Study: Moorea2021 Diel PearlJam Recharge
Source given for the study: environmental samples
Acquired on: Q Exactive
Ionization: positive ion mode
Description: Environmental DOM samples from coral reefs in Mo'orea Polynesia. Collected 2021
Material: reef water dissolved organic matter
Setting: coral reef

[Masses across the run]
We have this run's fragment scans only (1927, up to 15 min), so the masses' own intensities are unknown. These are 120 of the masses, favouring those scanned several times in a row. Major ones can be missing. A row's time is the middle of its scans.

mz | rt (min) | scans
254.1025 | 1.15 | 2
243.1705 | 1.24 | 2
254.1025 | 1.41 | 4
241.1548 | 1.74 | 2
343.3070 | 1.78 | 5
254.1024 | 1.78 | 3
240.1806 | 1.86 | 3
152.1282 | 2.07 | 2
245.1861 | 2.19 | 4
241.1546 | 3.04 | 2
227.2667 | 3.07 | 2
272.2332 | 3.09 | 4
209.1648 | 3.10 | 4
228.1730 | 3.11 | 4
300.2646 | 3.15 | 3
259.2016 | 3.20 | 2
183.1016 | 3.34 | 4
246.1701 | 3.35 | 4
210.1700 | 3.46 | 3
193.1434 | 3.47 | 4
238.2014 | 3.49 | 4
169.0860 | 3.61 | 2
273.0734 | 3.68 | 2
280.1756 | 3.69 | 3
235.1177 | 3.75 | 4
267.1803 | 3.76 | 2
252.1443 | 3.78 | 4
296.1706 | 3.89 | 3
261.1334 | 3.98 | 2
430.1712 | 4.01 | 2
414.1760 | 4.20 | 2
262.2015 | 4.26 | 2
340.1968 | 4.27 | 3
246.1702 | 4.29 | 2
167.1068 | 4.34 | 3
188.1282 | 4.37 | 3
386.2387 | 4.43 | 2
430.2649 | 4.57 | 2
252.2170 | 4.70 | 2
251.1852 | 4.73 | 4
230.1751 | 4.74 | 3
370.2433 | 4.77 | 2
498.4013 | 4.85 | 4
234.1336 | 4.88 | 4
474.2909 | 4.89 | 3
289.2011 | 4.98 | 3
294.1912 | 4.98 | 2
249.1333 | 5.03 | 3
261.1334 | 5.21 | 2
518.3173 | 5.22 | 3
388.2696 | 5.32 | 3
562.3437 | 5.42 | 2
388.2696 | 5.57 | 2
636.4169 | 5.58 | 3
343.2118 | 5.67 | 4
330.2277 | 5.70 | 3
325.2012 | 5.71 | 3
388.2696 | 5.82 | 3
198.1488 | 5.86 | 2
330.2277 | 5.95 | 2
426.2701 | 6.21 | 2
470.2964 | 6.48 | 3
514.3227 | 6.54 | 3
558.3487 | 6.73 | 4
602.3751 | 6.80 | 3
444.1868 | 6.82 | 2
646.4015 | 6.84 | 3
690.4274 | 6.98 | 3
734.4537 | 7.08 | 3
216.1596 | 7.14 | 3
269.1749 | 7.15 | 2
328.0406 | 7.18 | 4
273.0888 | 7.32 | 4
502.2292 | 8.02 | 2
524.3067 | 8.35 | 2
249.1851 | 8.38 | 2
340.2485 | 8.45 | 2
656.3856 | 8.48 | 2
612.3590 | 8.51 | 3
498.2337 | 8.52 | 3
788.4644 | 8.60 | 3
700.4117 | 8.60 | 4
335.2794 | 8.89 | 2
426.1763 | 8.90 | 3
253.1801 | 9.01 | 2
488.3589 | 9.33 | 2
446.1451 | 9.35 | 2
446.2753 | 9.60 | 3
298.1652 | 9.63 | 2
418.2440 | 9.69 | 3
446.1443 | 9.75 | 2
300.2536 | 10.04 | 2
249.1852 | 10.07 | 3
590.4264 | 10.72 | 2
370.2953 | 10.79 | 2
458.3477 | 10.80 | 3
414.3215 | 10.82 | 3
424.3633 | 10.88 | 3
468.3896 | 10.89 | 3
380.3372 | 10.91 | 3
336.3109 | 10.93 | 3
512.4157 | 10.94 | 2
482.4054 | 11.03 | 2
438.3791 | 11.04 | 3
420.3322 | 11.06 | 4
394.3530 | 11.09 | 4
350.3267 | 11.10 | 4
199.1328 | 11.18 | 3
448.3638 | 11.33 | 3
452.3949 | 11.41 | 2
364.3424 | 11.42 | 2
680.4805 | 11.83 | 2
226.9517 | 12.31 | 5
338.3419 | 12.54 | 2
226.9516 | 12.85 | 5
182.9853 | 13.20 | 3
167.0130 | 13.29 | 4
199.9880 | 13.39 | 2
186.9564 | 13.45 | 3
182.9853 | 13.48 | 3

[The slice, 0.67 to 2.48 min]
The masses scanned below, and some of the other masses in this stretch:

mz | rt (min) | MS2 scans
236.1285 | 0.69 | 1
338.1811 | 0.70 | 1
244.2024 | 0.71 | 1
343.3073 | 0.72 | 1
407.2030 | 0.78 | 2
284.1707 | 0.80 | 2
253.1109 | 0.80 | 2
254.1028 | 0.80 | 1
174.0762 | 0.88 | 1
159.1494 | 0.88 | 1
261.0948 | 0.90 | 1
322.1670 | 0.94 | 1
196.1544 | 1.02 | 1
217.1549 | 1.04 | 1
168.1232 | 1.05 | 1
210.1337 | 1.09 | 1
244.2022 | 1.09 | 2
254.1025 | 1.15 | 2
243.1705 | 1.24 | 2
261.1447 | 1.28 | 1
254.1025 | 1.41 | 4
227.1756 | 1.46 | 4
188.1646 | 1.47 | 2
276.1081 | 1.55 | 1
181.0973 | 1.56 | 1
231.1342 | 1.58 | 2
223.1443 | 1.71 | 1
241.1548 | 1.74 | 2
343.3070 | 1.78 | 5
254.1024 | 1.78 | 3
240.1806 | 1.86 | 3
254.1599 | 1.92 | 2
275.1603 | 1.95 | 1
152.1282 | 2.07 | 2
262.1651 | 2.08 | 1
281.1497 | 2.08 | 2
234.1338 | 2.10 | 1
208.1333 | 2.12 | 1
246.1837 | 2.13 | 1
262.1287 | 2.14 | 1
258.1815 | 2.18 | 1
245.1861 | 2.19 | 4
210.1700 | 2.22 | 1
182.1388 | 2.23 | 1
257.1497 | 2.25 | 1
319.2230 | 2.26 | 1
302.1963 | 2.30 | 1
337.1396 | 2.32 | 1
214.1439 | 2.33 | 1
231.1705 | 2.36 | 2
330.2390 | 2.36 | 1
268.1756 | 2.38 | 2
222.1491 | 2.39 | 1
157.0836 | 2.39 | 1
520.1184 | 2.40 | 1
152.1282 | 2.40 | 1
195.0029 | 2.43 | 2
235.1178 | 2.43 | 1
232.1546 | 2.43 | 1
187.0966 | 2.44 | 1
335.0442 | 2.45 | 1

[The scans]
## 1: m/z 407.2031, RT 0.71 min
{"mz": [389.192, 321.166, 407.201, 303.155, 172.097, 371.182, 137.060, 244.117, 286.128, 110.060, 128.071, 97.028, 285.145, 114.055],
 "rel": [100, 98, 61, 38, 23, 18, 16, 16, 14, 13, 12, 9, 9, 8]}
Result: Ion formula probably C17H31N2O9+. A better scan would help confirm this.
Peak formulas, by exact mass: m/z 97.028 C5H5O2+; m/z 110.060 C6H8NO+; m/z 114.055 C5H8NO2+; m/z 128.071 C6H10NO2+; m/z 137.060 C8H9O2+; m/z 172.097 C8H14NO3+; m/z 244.117 C11H18NO5+; m/z 285.145 C13H21N2O5+; m/z 286.128 C13H20NO6+; m/z 303.155 C13H23N2O6+; m/z 321.166 C13H25N2O7+ (loss of C4H6O2); m/z 371.182 C17H27N2O7+ (loss of 2 H2O); m/z 389.192 C17H29N2O8+ (loss of H2O); m/z 407.201 precursor

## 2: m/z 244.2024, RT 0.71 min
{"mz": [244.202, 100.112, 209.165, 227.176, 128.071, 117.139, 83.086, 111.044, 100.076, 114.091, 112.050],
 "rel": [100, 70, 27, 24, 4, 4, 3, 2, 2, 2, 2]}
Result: Tentatively N'-(6-aminohexyl)hexanediamide, NCCCCCCNC(=O)CCCCC(N)=O (C12H25N3O2, [M+H]+).
Peak formulas, by exact mass: m/z 100.112 C6H14N+; m/z 117.139 C6H17N2+; m/z 128.071 C6H10NO2+; m/z 209.165 C12H21N2O+ (loss of H2O + NH3); m/z 227.176 C12H23N2O2+ (loss of NH3); m/z 244.202 precursor
Possible structures for C12H25N3O2 [M+H]+ (probability): N'-(6-aminohexyl)hexanediamide, NCCCCCCNC(=O)CCCCC(N)=O (0.52); something else (0.48)

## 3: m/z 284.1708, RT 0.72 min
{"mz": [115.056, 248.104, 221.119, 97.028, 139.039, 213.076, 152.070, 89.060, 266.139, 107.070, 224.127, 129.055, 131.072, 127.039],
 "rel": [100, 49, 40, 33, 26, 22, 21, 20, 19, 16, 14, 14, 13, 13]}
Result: Fragments with one fitting formula: 107.070 C4H11O3+, 89.060 C4H9O2+. Commonly read as 89.060 (polyethylene glycol unit), though other structures fit.

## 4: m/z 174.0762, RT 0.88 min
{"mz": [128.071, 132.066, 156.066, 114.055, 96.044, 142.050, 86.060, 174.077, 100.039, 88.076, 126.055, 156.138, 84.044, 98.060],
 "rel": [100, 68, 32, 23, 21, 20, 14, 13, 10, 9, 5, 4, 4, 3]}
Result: Likely formula C7H11NO4 ([M+H]+, ion C7H12NO4+). Likely class: Carboxylic acids and derivatives.
Peak formulas, by exact mass: m/z 86.060 C4H8NO+ (loss of C3H4O3); m/z 88.076 C4H10NO+ (loss of C3H2O3); m/z 96.044 C5H6NO+ (loss of C2H6O3); m/z 100.039 C4H6NO2+ (loss of C3H6O2); m/z 114.055 C5H8NO2+ (loss of C2H4O2); m/z 126.055 C6H8NO2+ (loss of CH4O2); m/z 128.071 C6H10NO2+ (loss of CH2O2); m/z 132.066 C5H10NO3+ (loss of C2H2O); m/z 142.050 C6H8NO3+ (loss of CH4O); m/z 156.066 C7H10NO3+ (loss of H2O); m/z 174.077 precursor

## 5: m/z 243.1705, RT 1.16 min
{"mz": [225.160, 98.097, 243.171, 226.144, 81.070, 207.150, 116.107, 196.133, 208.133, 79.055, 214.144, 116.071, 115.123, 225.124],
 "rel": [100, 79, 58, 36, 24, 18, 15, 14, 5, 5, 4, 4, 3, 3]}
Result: The ion is C12H23N2O3+.
Peak formulas, by exact mass: m/z 79.055 C6H7+; m/z 81.070 C6H9+; m/z 98.097 C6H12N+; m/z 116.107 C6H14NO+; m/z 196.133 C11H18NO2+ (loss of CH5NO); m/z 207.150 C12H19N2O+ (loss of 2 H2O); m/z 208.133 C12H18NO2+ (loss of H2O + NH3); m/z 214.144 C11H20NO3+ (loss of CH3N); m/z 225.160 C12H21N2O2+ (loss of H2O); m/z 226.144 C12H20NO3+ (loss of NH3); m/z 243.171 precursor

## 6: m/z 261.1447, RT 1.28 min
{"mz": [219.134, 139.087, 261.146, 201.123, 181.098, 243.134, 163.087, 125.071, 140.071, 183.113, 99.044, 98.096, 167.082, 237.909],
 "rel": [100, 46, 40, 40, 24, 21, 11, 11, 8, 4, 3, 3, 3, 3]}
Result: Likely formula C11H20N2O5 ([M+H]+, ion C11H21N2O5+).
Peak formulas, by exact mass: m/z 125.071 C6H9N2O+; m/z 139.087 C7H11N2O+; m/z 140.071 C7H10NO2+; m/z 163.087 C9H11N2O+; m/z 181.098 C9H13N2O2+; m/z 183.113 C9H15N2O2+ (loss of C2H6O3); m/z 201.123 C9H17N2O3+ (loss of C2H4O2); m/z 219.134 C9H19N2O4+ (loss of C2H2O); m/z 243.134 C11H19N2O4+ (loss of H2O); m/z 261.146 precursor
Possible structures for C11H20N2O5 [M+H]+ (probability): pochonicine, CC(=O)NCC1C(O)C(O)C2C(O)CC(CO)N12 (0.12); something else (0.88)

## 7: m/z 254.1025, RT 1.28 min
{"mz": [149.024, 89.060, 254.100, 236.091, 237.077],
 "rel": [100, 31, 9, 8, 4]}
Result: The ion is C12H16NO5+.
Peak formulas, by exact mass: m/z 89.060 C4H9O2+; m/z 149.024 C8H5O3+; m/z 236.091 C12H14NO4+ (loss of H2O); m/z 254.100 precursor
Possible structures for C12H12O5 [M+NH4]+ (probability): O=C1OCCOCCOC(=O)c2ccccc21 (0.23); something else (0.77)

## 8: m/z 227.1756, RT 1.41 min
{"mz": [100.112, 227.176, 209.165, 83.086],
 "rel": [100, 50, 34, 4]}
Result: The ion is C12H23N2O2+.
Peak formulas, by exact mass: m/z 100.112 C6H14N+; m/z 209.165 C12H21N2O+ (loss of H2O); m/z 227.176 precursor

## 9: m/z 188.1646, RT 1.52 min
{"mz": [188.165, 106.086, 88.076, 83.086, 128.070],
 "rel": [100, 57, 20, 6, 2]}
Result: Tentatively Cyclohexyldiethanolamine, OCCN(CCO)C1CCCCC1 (C10H21NO2, [M+H]+). Likely class: Organonitrogen compounds.
Peak formulas, by exact mass: m/z 83.086 C6H11+; m/z 88.076 C4H10NO+; m/z 106.086 C4H12NO2+ (loss of C6H10); m/z 188.165 precursor
Possible structures for C10H21NO2 [M+H]+ (probability): Cyclohexyldiethanolamine, OCCN(CCO)C1CCCCC1 (0.68); something else (0.32)

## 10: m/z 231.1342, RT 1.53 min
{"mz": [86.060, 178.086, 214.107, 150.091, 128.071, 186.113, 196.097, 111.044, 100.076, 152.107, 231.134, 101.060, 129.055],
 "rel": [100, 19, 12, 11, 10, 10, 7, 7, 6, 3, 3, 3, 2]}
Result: The ion is C10H19N2O4+. Likely class: Carboxylic acids and derivatives.
Peak formulas, by exact mass: m/z 86.060 C4H8NO+; m/z 100.076 C5H10NO+; m/z 111.044 C6H7O2+; m/z 128.071 C6H10NO2+; m/z 150.091 C9H12NO+; m/z 178.086 C10H12NO2+ (loss of 2 H2O + NH3); m/z 186.113 C9H16NO3+ (loss of CH3NO); m/z 196.097 C10H14NO3+ (loss of H2O + NH3); m/z 214.107 C10H16NO4+ (loss of NH3); m/z 231.134 precursor

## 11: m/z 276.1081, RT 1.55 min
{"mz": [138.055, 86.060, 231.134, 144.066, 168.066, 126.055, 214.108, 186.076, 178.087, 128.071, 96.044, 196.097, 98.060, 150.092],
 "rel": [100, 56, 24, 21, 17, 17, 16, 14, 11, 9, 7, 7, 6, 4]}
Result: The ion is C11H18NO7+. Likely class: Organooxygen compounds.
Peak formulas, by exact mass: m/z 86.060 C4H8NO+; m/z 96.044 C5H6NO+; m/z 98.060 C5H8NO+; m/z 126.055 C6H8NO2+; m/z 128.071 C6H10NO2+; m/z 138.055 C7H8NO2+; m/z 144.066 C6H10NO3+; m/z 168.066 C8H10NO3+; m/z 178.087 C10H12NO2+; m/z 186.076 C8H12NO4+ (loss of C3H6O3); m/z 196.097 C10H14NO3+ (loss of CH4O4); m/z 214.108 C10H16NO4+ (loss of CH2O3)

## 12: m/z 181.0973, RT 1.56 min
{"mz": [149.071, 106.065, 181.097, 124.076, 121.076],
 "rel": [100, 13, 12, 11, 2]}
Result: The ion is C9H13N2O2+.
Peak formulas, by exact mass: m/z 106.065 C7H8N+ (loss of C2H5NO2); m/z 124.076 C7H10NO+ (loss of C2H3NO); m/z 149.071 C8H9N2O+ (loss of CH4O); m/z 181.097 precursor

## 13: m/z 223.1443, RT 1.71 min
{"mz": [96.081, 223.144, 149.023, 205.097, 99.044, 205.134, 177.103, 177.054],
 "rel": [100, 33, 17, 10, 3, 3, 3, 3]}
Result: The ion is C12H19N2O2+.
Peak formulas, by exact mass: m/z 96.081 C6H10N+; m/z 223.144 precursor

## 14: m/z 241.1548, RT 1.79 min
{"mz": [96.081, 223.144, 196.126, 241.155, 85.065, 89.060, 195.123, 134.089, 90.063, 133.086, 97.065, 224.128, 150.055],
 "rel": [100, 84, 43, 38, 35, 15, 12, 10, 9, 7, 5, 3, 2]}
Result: The ion is C12H21N2O3+.
Peak formulas, by exact mass: m/z 85.065 C5H9O+; m/z 96.081 C6H10N+; m/z 97.065 C6H9O+; m/z 223.144 C12H19N2O2+ (loss of H2O); m/z 241.155 precursor

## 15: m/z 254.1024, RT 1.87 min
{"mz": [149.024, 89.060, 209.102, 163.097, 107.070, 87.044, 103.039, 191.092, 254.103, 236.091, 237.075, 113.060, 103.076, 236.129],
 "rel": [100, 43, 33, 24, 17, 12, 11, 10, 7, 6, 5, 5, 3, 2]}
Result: The ion is C12H16NO5+.
Peak formulas, by exact mass: m/z 87.044 C4H7O2+; m/z 89.060 C4H9O2+; m/z 103.039 C4H7O3+; m/z 107.070 C4H11O3+; m/z 113.060 C6H9O2+; m/z 149.024 C8H5O3+; m/z 236.091 C12H14NO4+ (loss of H2O); m/z 237.075 C12H13O5+ (loss of NH3); m/z 254.103 precursor

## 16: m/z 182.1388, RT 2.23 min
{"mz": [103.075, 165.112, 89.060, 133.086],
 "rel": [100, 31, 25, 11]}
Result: [M+NH4]+ of C7H16O4, probably Triethylene glycol monomethyl ether, COCCOCCOCCO. Likely class: Organooxygen compounds.
Peak formulas, by exact mass: m/z 89.060 C4H9O2+; m/z 103.075 C5H11O2+; m/z 133.086 C6H13O3+; m/z 165.112 C7H17O4+ (loss of NH3)
Possible structures for C7H16O4 [M+NH4]+ (probability): Triethylene glycol monomethyl ether, COCCOCCOCCO (0.80); something else (0.20)

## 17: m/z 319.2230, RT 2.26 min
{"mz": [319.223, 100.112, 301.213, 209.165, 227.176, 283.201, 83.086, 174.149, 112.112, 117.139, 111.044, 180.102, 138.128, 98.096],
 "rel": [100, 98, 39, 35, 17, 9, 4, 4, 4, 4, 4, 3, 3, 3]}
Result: Likely formula C15H30N2O5 ([M+H]+, ion C15H31N2O5+). Likely class: Fatty Acyls.
Peak formulas, by exact mass: m/z 83.086 C6H11+; m/z 100.112 C6H14N+; m/z 112.112 C7H14N+; m/z 117.139 C6H17N2+; m/z 174.149 C9H20NO2+; m/z 209.165 C12H21N2O+; m/z 227.176 C12H23N2O2+ (loss of C3H8O3); m/z 283.201 C15H27N2O3+ (loss of 2 H2O); m/z 301.213 C15H29N2O4+ (loss of H2O); m/z 319.223 precursor
Possible structures for C15H30N2O5 [M+H]+ (probability): NCCCCCCNC(=O)CCCCC(=O)OCC(O)CO (in silico) (0.13); something else (0.87)

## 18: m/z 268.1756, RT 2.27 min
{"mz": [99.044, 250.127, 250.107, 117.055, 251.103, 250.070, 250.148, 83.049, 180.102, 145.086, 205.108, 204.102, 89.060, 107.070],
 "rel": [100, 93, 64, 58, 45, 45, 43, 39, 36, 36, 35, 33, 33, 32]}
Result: Ion formula probably C11H26NO6+. A better scan would help confirm this.

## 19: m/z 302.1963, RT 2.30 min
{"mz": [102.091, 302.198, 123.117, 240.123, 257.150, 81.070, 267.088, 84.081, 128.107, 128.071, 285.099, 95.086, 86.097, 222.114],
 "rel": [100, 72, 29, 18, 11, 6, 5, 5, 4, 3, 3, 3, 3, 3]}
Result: Likely formula C15H27NO5 ([M+H]+, ion C15H28NO5+).
Peak formulas, by exact mass: m/z 81.070 C6H9+; m/z 84.081 C5H10N+; m/z 102.091 C5H12NO+; m/z 123.117 C9H15+; m/z 240.123 C12H18NO4+; m/z 302.198 precursor
Possible structures for C15H27NO5 [M+H]+ (probability): CC1(C)CC(OC(=O)CCC(=O)O)CC(C)(C)N1CCO (0.47); CC(O)N1C(C)(C)CC(OC(=O)CCC(=O)O)CC1(C)C (0.03); something else (0.50)

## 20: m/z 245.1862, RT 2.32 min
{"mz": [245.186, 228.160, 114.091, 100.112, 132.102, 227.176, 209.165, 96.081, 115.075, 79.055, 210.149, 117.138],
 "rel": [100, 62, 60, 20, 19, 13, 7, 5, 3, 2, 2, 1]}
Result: [M+H]+ of C12H24N2O3, probably N-(6-aminohexanoyl)-6-aminohexanoic acid, NCCCCCC(=O)NCCCCCC(=O)O. Likely class: Fatty Acyls.
Peak formulas, by exact mass: m/z 96.081 C6H10N+; m/z 100.112 C6H14N+; m/z 114.091 C6H12NO+; m/z 115.075 C6H11O2+; m/z 132.102 C6H14NO2+; m/z 209.165 C12H21N2O+ (loss of 2 H2O); m/z 227.176 C12H23N2O2+ (loss of H2O); m/z 228.160 C12H22NO3+ (loss of NH3); m/z 245.186 precursor
Possible structures for C12H24N2O3 [M+H]+ (probability): N-(6-aminohexanoyl)-6-aminohexanoic acid, NCCCCCC(=O)NCCCCCC(=O)O (0.74); something else (0.26)

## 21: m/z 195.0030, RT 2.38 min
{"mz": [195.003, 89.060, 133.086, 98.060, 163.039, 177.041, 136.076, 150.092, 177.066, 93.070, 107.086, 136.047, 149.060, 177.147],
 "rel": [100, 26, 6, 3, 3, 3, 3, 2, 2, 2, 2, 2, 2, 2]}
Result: Unassigned.

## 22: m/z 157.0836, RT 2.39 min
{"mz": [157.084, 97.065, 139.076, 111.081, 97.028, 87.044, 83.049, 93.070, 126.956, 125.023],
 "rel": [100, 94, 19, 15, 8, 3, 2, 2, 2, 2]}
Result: Tentatively 2-(2-Ethoxyethoxy)ethanol, CCOCCOCCO (C6H14O3, [M+Na]+). Likely class: Organooxygen compounds. Another ion of the same compound would help confirm this.
Peak formulas, by exact mass: m/z 97.065 C6H9O+; m/z 157.084 precursor

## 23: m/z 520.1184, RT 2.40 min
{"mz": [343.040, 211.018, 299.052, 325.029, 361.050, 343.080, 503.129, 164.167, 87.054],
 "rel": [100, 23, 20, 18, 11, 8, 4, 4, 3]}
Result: Tentative formulas, best first: C20H23N3NaO12+ 0.13.

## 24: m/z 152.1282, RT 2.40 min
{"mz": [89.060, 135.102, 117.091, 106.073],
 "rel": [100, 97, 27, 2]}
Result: Elutes with scan 22, and together they fit one molecule, C6H14O3, as [M+Na]+ there and [M+NH4]+ here. [M+NH4]+ of C6H14O3, probably 2-(2-Ethoxyethoxy)ethanol, CCOCCOCCO. Likely class: Organooxygen compounds.
Peak formulas, by exact mass: m/z 89.060 C4H9O2+; m/z 117.091 C6H13O2+ (loss of H2O + NH3); m/z 135.102 C6H15O3+ (loss of NH3)
Possible structures for C6H14O3 [M+NH4]+ (probability): 2-(2-Ethoxyethoxy)ethanol, CCOCCOCCO (0.77); something else (0.23)

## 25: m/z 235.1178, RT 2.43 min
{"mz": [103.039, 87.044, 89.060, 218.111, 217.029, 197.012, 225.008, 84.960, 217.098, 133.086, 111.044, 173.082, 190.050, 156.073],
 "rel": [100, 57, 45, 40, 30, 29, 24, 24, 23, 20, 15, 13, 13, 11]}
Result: Likely formula C10H18O6 ([M+H]+, ion C10H19O6+).
Peak formulas, by exact mass: m/z 87.044 C4H7O2+; m/z 89.060 C4H9O2+; m/z 103.039 C4H7O3+; m/z 111.044 C6H7O2+; m/z 133.086 C6H13O3+; m/z 173.082 C8H13O4+ (loss of C2H6O2)

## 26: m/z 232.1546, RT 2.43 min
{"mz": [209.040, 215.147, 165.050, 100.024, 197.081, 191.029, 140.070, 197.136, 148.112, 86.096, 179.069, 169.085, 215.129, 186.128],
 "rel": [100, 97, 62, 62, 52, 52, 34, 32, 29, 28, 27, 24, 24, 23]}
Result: Ion formula probably C11H22NO4+. A better scan would help confirm this.

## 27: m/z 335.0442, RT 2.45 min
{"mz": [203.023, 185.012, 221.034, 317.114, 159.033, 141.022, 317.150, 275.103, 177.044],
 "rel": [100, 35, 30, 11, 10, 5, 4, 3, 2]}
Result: Tentative formulas, best first: C13H11N4O5S+ 0.09.

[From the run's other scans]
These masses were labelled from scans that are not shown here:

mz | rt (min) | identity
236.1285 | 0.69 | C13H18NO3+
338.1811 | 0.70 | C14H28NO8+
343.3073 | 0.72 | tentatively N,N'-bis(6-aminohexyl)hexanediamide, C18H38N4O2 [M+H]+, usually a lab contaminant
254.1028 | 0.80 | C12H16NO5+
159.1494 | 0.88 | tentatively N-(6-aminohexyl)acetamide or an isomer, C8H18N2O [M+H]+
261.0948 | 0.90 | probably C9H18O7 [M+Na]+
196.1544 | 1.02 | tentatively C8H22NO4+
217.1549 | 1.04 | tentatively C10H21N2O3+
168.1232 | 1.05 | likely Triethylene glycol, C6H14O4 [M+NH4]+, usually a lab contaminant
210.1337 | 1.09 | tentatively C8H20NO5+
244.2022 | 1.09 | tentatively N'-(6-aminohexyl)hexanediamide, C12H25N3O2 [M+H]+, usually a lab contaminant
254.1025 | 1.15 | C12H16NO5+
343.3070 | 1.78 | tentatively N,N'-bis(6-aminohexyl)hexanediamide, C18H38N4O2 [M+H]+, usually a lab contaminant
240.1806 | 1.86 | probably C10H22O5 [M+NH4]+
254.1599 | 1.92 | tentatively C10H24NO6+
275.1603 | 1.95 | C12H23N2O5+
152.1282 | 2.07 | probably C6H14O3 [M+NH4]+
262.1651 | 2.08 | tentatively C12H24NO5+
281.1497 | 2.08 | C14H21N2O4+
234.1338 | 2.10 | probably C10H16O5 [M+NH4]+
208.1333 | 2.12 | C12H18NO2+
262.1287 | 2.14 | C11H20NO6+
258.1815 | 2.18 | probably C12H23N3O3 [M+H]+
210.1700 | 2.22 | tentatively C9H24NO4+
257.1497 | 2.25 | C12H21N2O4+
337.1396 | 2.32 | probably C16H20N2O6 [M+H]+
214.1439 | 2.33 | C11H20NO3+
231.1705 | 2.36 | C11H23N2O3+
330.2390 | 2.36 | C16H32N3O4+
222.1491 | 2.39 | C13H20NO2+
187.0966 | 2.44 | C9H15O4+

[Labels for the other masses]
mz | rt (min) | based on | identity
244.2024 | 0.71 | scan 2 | tentatively N'-(6-aminohexyl)hexanediamide, C12H25N3O2 [M+H]+, usually a lab contaminant
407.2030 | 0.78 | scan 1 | tentatively C17H31N2O9+
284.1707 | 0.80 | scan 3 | unknown
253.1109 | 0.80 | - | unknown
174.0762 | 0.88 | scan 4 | probably C7H11NO4 [M+H]+
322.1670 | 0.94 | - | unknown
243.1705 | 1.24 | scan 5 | C12H23N2O3+
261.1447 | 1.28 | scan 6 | probably C11H20N2O5 [M+H]+
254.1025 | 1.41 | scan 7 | C12H16NO5+
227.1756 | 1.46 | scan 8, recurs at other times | C12H23N2O2+ (perhaps background, or a peak's tail)
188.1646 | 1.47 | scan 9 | tentatively Cyclohexyldiethanolamine, C10H21NO2 [M+H]+, usually a lab contaminant
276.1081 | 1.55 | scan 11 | C11H18NO7+
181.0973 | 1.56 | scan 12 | C9H13N2O2+
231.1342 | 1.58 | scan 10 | C10H19N2O4+
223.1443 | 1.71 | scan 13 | C12H19N2O2+
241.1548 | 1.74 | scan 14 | C12H21N2O3+
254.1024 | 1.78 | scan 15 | C12H16NO5+
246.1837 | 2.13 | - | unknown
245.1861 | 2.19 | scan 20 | likely N-(6-aminohexanoyl)-6-aminohexanoic acid, C12H24N2O3 [M+H]+, usually a lab contaminant
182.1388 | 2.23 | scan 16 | likely Triethylene glycol monomethyl ether, C7H16O4 [M+NH4]+, usually a lab contaminant
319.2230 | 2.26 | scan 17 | probably C15H30N2O5 [M+H]+
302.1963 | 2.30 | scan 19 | probably C15H27NO5 [M+H]+
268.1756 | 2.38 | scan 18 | tentatively C11H26NO6+
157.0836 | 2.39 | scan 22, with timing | probably [M+Na]+ of the molecule that gives 152.1282 (likely 2-(2-Ethoxyethoxy)ethanol), usually a lab contaminant
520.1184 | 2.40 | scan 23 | unknown
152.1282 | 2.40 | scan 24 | likely 2-(2-Ethoxyethoxy)ethanol, C6H14O3 [M+NH4]+, usually a lab contaminant
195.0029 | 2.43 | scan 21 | unknown
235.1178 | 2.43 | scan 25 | probably C10H18O6 [M+H]+
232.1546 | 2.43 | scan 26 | tentatively C11H22NO4+
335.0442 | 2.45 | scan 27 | unknown

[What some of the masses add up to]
- At 2.40 min, 2 masses probably come from one molecule, likely 2-(2-Ethoxyethoxy)ethanol (C6H14O3), usually a lab contaminant: 152.1282 [M+NH4]+ and 157.0836 [M+Na]+.